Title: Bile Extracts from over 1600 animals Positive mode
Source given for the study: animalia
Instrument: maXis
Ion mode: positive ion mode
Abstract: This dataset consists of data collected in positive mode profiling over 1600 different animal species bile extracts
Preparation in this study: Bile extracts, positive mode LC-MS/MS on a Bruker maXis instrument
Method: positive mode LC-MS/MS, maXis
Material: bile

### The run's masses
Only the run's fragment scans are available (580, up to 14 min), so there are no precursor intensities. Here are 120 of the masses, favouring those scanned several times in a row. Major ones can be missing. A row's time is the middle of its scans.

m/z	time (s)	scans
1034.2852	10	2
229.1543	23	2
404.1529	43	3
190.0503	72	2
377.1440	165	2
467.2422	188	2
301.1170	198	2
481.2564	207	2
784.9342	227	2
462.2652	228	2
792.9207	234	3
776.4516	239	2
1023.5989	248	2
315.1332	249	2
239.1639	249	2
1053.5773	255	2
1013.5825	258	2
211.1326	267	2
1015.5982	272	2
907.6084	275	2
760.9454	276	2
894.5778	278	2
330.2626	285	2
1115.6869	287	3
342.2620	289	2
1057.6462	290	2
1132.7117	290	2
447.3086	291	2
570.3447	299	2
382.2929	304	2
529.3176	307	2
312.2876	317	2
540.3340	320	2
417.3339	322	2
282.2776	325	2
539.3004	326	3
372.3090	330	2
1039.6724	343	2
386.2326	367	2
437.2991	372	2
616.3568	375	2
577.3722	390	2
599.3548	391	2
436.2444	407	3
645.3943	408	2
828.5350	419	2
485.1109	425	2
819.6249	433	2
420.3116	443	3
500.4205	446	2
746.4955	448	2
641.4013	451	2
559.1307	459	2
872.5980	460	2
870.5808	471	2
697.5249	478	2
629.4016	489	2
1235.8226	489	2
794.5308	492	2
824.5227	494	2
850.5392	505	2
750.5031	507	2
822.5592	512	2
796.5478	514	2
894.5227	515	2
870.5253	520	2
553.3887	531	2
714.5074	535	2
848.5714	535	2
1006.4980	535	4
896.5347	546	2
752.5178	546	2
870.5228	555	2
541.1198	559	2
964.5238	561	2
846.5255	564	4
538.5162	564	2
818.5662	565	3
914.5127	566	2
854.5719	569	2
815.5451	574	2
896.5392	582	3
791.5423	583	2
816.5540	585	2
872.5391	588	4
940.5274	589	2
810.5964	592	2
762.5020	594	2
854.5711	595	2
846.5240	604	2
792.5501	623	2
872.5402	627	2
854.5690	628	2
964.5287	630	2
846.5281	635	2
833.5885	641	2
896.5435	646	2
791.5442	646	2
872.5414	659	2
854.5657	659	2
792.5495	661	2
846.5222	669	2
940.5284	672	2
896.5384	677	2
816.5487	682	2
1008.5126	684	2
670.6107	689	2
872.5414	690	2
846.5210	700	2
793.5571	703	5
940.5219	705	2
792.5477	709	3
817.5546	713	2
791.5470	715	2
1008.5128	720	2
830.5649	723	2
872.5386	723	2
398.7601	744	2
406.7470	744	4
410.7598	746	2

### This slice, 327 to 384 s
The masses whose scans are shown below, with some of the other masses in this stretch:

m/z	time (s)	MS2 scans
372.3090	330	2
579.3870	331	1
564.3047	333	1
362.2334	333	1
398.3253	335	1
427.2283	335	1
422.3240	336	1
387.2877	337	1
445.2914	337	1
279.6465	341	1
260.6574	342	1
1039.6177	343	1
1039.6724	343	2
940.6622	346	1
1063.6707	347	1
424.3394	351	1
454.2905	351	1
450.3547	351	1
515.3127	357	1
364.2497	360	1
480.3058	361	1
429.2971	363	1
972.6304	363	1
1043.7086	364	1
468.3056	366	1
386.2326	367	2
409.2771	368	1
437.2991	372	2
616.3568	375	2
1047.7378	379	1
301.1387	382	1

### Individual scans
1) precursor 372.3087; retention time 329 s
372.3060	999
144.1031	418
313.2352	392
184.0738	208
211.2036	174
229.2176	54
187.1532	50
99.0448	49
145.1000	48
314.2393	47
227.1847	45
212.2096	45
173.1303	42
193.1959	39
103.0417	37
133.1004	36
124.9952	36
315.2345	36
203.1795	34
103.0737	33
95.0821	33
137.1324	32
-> Neutral losses: C3H9N to 313.2352. Fragments with one fitting formula: 137.1324 C10H17+, 133.1004 C10H13+, 99.0448 C5H7O2+.

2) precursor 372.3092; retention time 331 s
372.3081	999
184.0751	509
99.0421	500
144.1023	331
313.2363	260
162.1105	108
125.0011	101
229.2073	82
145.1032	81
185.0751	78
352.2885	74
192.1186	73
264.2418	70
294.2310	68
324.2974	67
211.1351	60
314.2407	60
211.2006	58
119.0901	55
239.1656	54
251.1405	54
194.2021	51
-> Neutral losses: C3H9N to 313.2363. Fragments with one fitting formula: 144.1023 C7H14NO2+.

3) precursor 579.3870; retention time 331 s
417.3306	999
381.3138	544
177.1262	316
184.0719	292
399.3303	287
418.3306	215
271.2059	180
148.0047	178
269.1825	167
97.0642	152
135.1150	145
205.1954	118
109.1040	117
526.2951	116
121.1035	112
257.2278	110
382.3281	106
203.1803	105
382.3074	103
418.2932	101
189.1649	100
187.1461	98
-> Ion formula probably C33H55O8+. Estimated probability 0.86. Likely class: Steroids and steroid derivatives.
Fragment ions: 97.0642 = C6H9O+; 177.1262 = C12H17O+; 203.1803 = C15H23+; 205.1954 = C15H25+; 257.2278 = C19H29+; 271.2059 = C19H27O+; 381.3138 = C27H41O+ (C6H14O7 lost)

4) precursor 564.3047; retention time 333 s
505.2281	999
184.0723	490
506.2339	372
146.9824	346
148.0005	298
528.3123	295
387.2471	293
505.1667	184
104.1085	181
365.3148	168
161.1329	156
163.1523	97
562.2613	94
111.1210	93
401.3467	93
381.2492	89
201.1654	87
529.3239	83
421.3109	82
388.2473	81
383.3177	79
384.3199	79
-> Tentatively the lipid LPC 20:5 (C28H48NO7P, [M+Na]+). Estimated probability 0.58.
Fragment ions: 146.9824 = C2H5NaO4P+; 148.0005 = C5H3NNaO3+; 161.1329 = C12H17+; 384.3199 = C24H43NNaO+ (C4H5O6P lost); 505.2281 = C25H39NaO7P+ (C3H9N lost)

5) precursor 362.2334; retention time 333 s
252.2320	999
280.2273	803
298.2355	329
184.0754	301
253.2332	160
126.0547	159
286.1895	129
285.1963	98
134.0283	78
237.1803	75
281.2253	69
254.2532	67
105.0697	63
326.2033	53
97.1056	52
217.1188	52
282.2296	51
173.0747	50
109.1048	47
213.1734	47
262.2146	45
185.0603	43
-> Fragments with one fitting formula: 105.0697 C8H9+. Tentative formulas, best first: C21H32NO4+ 0.30.

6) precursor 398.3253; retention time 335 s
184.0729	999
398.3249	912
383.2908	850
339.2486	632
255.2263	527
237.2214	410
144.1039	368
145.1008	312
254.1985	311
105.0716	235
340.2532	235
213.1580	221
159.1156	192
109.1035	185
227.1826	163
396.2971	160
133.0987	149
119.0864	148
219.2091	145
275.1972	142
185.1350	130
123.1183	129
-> Fragments with one fitting formula: 145.1008 C11H13+, 119.0864 C9H11+.

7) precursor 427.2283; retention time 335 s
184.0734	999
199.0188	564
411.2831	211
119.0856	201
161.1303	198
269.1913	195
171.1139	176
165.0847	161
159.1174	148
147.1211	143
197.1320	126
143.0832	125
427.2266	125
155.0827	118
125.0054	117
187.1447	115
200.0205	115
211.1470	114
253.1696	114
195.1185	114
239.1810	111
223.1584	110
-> Fragments with one fitting formula: 159.1174 C12H15+, 119.0856 C9H11+.

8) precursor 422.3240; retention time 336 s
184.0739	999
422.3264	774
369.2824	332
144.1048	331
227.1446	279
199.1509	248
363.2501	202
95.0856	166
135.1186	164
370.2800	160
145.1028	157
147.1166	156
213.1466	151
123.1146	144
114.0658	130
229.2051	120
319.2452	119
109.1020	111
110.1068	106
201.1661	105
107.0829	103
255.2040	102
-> Neutral losses: C3H9N to 363.2501. Fragments with one fitting formula: 147.1166 C11H15+, 109.1020 C8H13+, 95.0856 C7H11+.

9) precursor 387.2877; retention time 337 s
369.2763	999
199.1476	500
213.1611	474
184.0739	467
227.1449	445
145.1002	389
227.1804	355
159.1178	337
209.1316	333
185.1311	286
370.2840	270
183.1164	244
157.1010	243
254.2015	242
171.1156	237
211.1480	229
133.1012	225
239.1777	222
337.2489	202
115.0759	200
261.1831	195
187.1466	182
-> Neutral losses: H2O to 369.2763. Fragments with one fitting formula: 157.1010 C12H13+, 133.1012 C10H13+, 115.0759 C6H11O2+.

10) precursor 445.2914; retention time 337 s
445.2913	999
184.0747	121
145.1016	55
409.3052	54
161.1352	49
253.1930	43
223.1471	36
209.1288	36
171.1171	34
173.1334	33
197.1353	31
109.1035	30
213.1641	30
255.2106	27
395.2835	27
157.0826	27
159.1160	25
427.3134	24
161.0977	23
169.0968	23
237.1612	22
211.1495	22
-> Fragments with one fitting formula: 171.1171 C13H15+, 159.1160 C12H15+, 145.1016 C11H13+.

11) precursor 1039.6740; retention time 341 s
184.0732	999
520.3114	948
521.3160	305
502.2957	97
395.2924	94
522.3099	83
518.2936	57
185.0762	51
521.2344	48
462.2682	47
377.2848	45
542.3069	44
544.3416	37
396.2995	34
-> Ion formula probably C52H101N2O14P2+. Another ion of the same compound would help confirm this. Some main peaks are unassigned, so the spectrum may be mixed.

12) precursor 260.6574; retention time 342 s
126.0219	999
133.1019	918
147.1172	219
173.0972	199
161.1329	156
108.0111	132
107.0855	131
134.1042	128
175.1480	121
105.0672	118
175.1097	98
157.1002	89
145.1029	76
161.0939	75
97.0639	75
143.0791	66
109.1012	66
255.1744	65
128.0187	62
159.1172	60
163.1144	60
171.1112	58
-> No annotation.

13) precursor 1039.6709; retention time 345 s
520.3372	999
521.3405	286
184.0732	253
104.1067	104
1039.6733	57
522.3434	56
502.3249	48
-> Ion formula probably C52H101N2O14P2+. Some main peaks are unassigned, so the spectrum may be mixed.

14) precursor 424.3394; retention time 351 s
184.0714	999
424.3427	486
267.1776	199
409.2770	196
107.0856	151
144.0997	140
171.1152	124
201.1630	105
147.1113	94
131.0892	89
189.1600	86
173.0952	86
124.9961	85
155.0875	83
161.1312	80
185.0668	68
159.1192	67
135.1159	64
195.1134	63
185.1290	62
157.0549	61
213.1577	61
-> Fragments with one fitting formula: 147.1113 C6H15N2O2+, 107.0856 C8H11+.

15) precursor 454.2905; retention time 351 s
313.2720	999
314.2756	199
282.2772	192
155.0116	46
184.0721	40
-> lysophosphatidylethanolamine; LPE 16:0; C21H44NO7P; [M+H]+. Branching and the place of the chain on the backbone are not determined.
Fragment ions: 282.2772 = C18H36NO+ (C3H9O6P lost); 313.2720 = C19H37O3+ (C2H8NO4P lost)

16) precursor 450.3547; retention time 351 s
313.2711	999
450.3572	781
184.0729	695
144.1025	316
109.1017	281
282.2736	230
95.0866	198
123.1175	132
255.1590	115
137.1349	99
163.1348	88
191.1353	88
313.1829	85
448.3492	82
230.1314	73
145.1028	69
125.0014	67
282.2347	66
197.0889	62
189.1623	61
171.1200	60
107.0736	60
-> Fragments with one fitting formula: 144.1025 C7H14NO2+, 123.1175 C9H15+, 109.1017 C8H13+.

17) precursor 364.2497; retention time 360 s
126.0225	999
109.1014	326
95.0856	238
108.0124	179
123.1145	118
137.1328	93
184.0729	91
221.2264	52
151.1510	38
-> C18H37NO4S, [M+H]+: Tau-C16:0 or an isomer (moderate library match). CCCCCCCCCCCCCCCC(=O)NCCS(=O)(=O)O Chain, branch and double-bond positions are not determined. (Lipids and lipid-like molecules > Fatty Acyls).
Fragment ions: 95.0856 = C7H11+; 109.1014 = C8H13+; 126.0225 = C2H8NO3S+

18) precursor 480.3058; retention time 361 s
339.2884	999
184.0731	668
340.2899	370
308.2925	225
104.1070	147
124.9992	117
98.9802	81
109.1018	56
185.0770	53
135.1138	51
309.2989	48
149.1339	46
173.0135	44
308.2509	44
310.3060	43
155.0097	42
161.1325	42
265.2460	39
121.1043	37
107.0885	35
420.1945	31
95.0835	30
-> Ion formula C23H47NO7P+; adduct and structure open. Estimated probability 1.00.
Fragment ions: 104.1070 = C5H14NO+; 109.1018 = C8H13+; 124.9992 = C2H6O4P+; 155.0097 = C3H8O5P+; 161.1325 = C12H17+; 308.2925 = C20H38NO+ (C3H9O6P lost); 339.2884 = C21H39O3+ (C2H8NO4P lost)

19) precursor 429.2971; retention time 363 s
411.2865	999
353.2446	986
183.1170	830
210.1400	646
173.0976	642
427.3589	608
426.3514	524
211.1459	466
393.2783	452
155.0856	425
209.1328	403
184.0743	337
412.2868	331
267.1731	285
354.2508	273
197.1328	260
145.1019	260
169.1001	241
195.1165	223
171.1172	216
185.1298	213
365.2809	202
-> Neutral losses: H2O to 411.2865, 2 H2O to 393.2783, CH2O2 + H2O to 365.2809. Fragments with one fitting formula: 171.1172 C13H15+, 155.0856 C12H11+, 145.1019 C11H13+.

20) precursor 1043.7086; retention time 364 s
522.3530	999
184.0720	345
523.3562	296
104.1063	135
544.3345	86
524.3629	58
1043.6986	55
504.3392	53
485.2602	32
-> Ion formula C52H105N2O14P2+; adduct and structure open. Some main peaks are unassigned, so the spectrum may be mixed.

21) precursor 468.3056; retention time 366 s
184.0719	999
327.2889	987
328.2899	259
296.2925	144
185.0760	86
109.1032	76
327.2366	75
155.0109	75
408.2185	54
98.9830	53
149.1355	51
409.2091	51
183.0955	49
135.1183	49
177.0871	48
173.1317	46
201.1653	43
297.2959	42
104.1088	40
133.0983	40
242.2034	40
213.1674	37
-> Ion formula C22H47NO7P+; adduct and structure open. Estimated probability 0.97.
Fragment ions: 98.9830 = H4O4P+; 155.0109 = C3H8O5P+; 173.1317 = C13H17+; 296.2925 = C19H38NO+ (C3H9O6P lost); 327.2889 = C20H39O3+ (C2H8NO4P lost)

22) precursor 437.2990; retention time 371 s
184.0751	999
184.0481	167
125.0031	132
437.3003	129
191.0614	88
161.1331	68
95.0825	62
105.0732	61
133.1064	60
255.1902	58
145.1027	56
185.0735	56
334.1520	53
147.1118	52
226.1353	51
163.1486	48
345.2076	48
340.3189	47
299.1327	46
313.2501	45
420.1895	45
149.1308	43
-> Fragments with one fitting formula: 161.1331 C12H17+, 147.1118 C6H15N2O2+.

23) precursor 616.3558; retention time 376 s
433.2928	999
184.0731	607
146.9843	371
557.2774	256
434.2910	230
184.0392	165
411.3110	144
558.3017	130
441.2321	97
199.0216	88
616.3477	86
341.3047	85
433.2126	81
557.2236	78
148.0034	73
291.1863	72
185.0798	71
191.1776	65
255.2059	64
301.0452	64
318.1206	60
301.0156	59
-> Tentatively the lipid PC 21:1;O (C29H56NO9P, [M+Na]+). Estimated probability 0.62.
Fragment ions: 146.9843 = C4H4O4P+; 184.0392 = C11H6NO2+; 185.0798 = C9H13O4+; 199.0216 = C6H8NaO6+; 341.3047 = C21H41O3+

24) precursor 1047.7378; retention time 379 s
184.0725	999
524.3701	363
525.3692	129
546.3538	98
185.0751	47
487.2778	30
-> Ion formula probably C52H109N2O14P2+. Estimated probability 0.80. Likely class: Glycerophospholipids.

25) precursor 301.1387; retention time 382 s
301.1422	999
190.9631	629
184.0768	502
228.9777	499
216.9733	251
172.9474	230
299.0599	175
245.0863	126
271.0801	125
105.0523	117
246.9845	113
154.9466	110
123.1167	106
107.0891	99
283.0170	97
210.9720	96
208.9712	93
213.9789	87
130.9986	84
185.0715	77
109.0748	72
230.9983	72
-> Fragments with one fitting formula: 123.1167 C9H15+.

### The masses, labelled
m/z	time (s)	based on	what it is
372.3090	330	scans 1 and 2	unlabelled
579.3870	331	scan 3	tentatively C33H55O8+
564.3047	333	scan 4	tentatively LPC 20:5, C28H48NO7P [M+Na]+
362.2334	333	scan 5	unlabelled
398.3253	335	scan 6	unlabelled
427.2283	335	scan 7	unlabelled
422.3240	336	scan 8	unlabelled
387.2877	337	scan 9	unlabelled
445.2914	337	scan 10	unlabelled
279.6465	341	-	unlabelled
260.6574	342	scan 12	unlabelled
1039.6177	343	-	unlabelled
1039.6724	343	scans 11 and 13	tentatively C52H101N2O14P2+ (the spectrum may be mixed)
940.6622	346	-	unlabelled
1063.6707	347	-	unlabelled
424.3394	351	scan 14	unlabelled
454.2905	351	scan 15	LPE 16:0, C21H44NO7P [M+H]+
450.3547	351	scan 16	unlabelled
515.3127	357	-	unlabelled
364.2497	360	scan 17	tentatively Tau-C16:0 or an isomer, C18H37NO4S [M+H]+
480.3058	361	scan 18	C23H47NO7P+
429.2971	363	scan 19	unlabelled
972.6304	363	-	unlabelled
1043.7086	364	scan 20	probably C52H105N2O14P2+ (the spectrum may be mixed)
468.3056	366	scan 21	C22H47NO7P+
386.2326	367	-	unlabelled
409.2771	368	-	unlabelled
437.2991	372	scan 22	unlabelled
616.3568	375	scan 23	tentatively PC 21:1;O, C29H56NO9P [M+Na]+
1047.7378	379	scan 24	tentatively C52H109N2O14P2+
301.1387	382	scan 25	unlabelled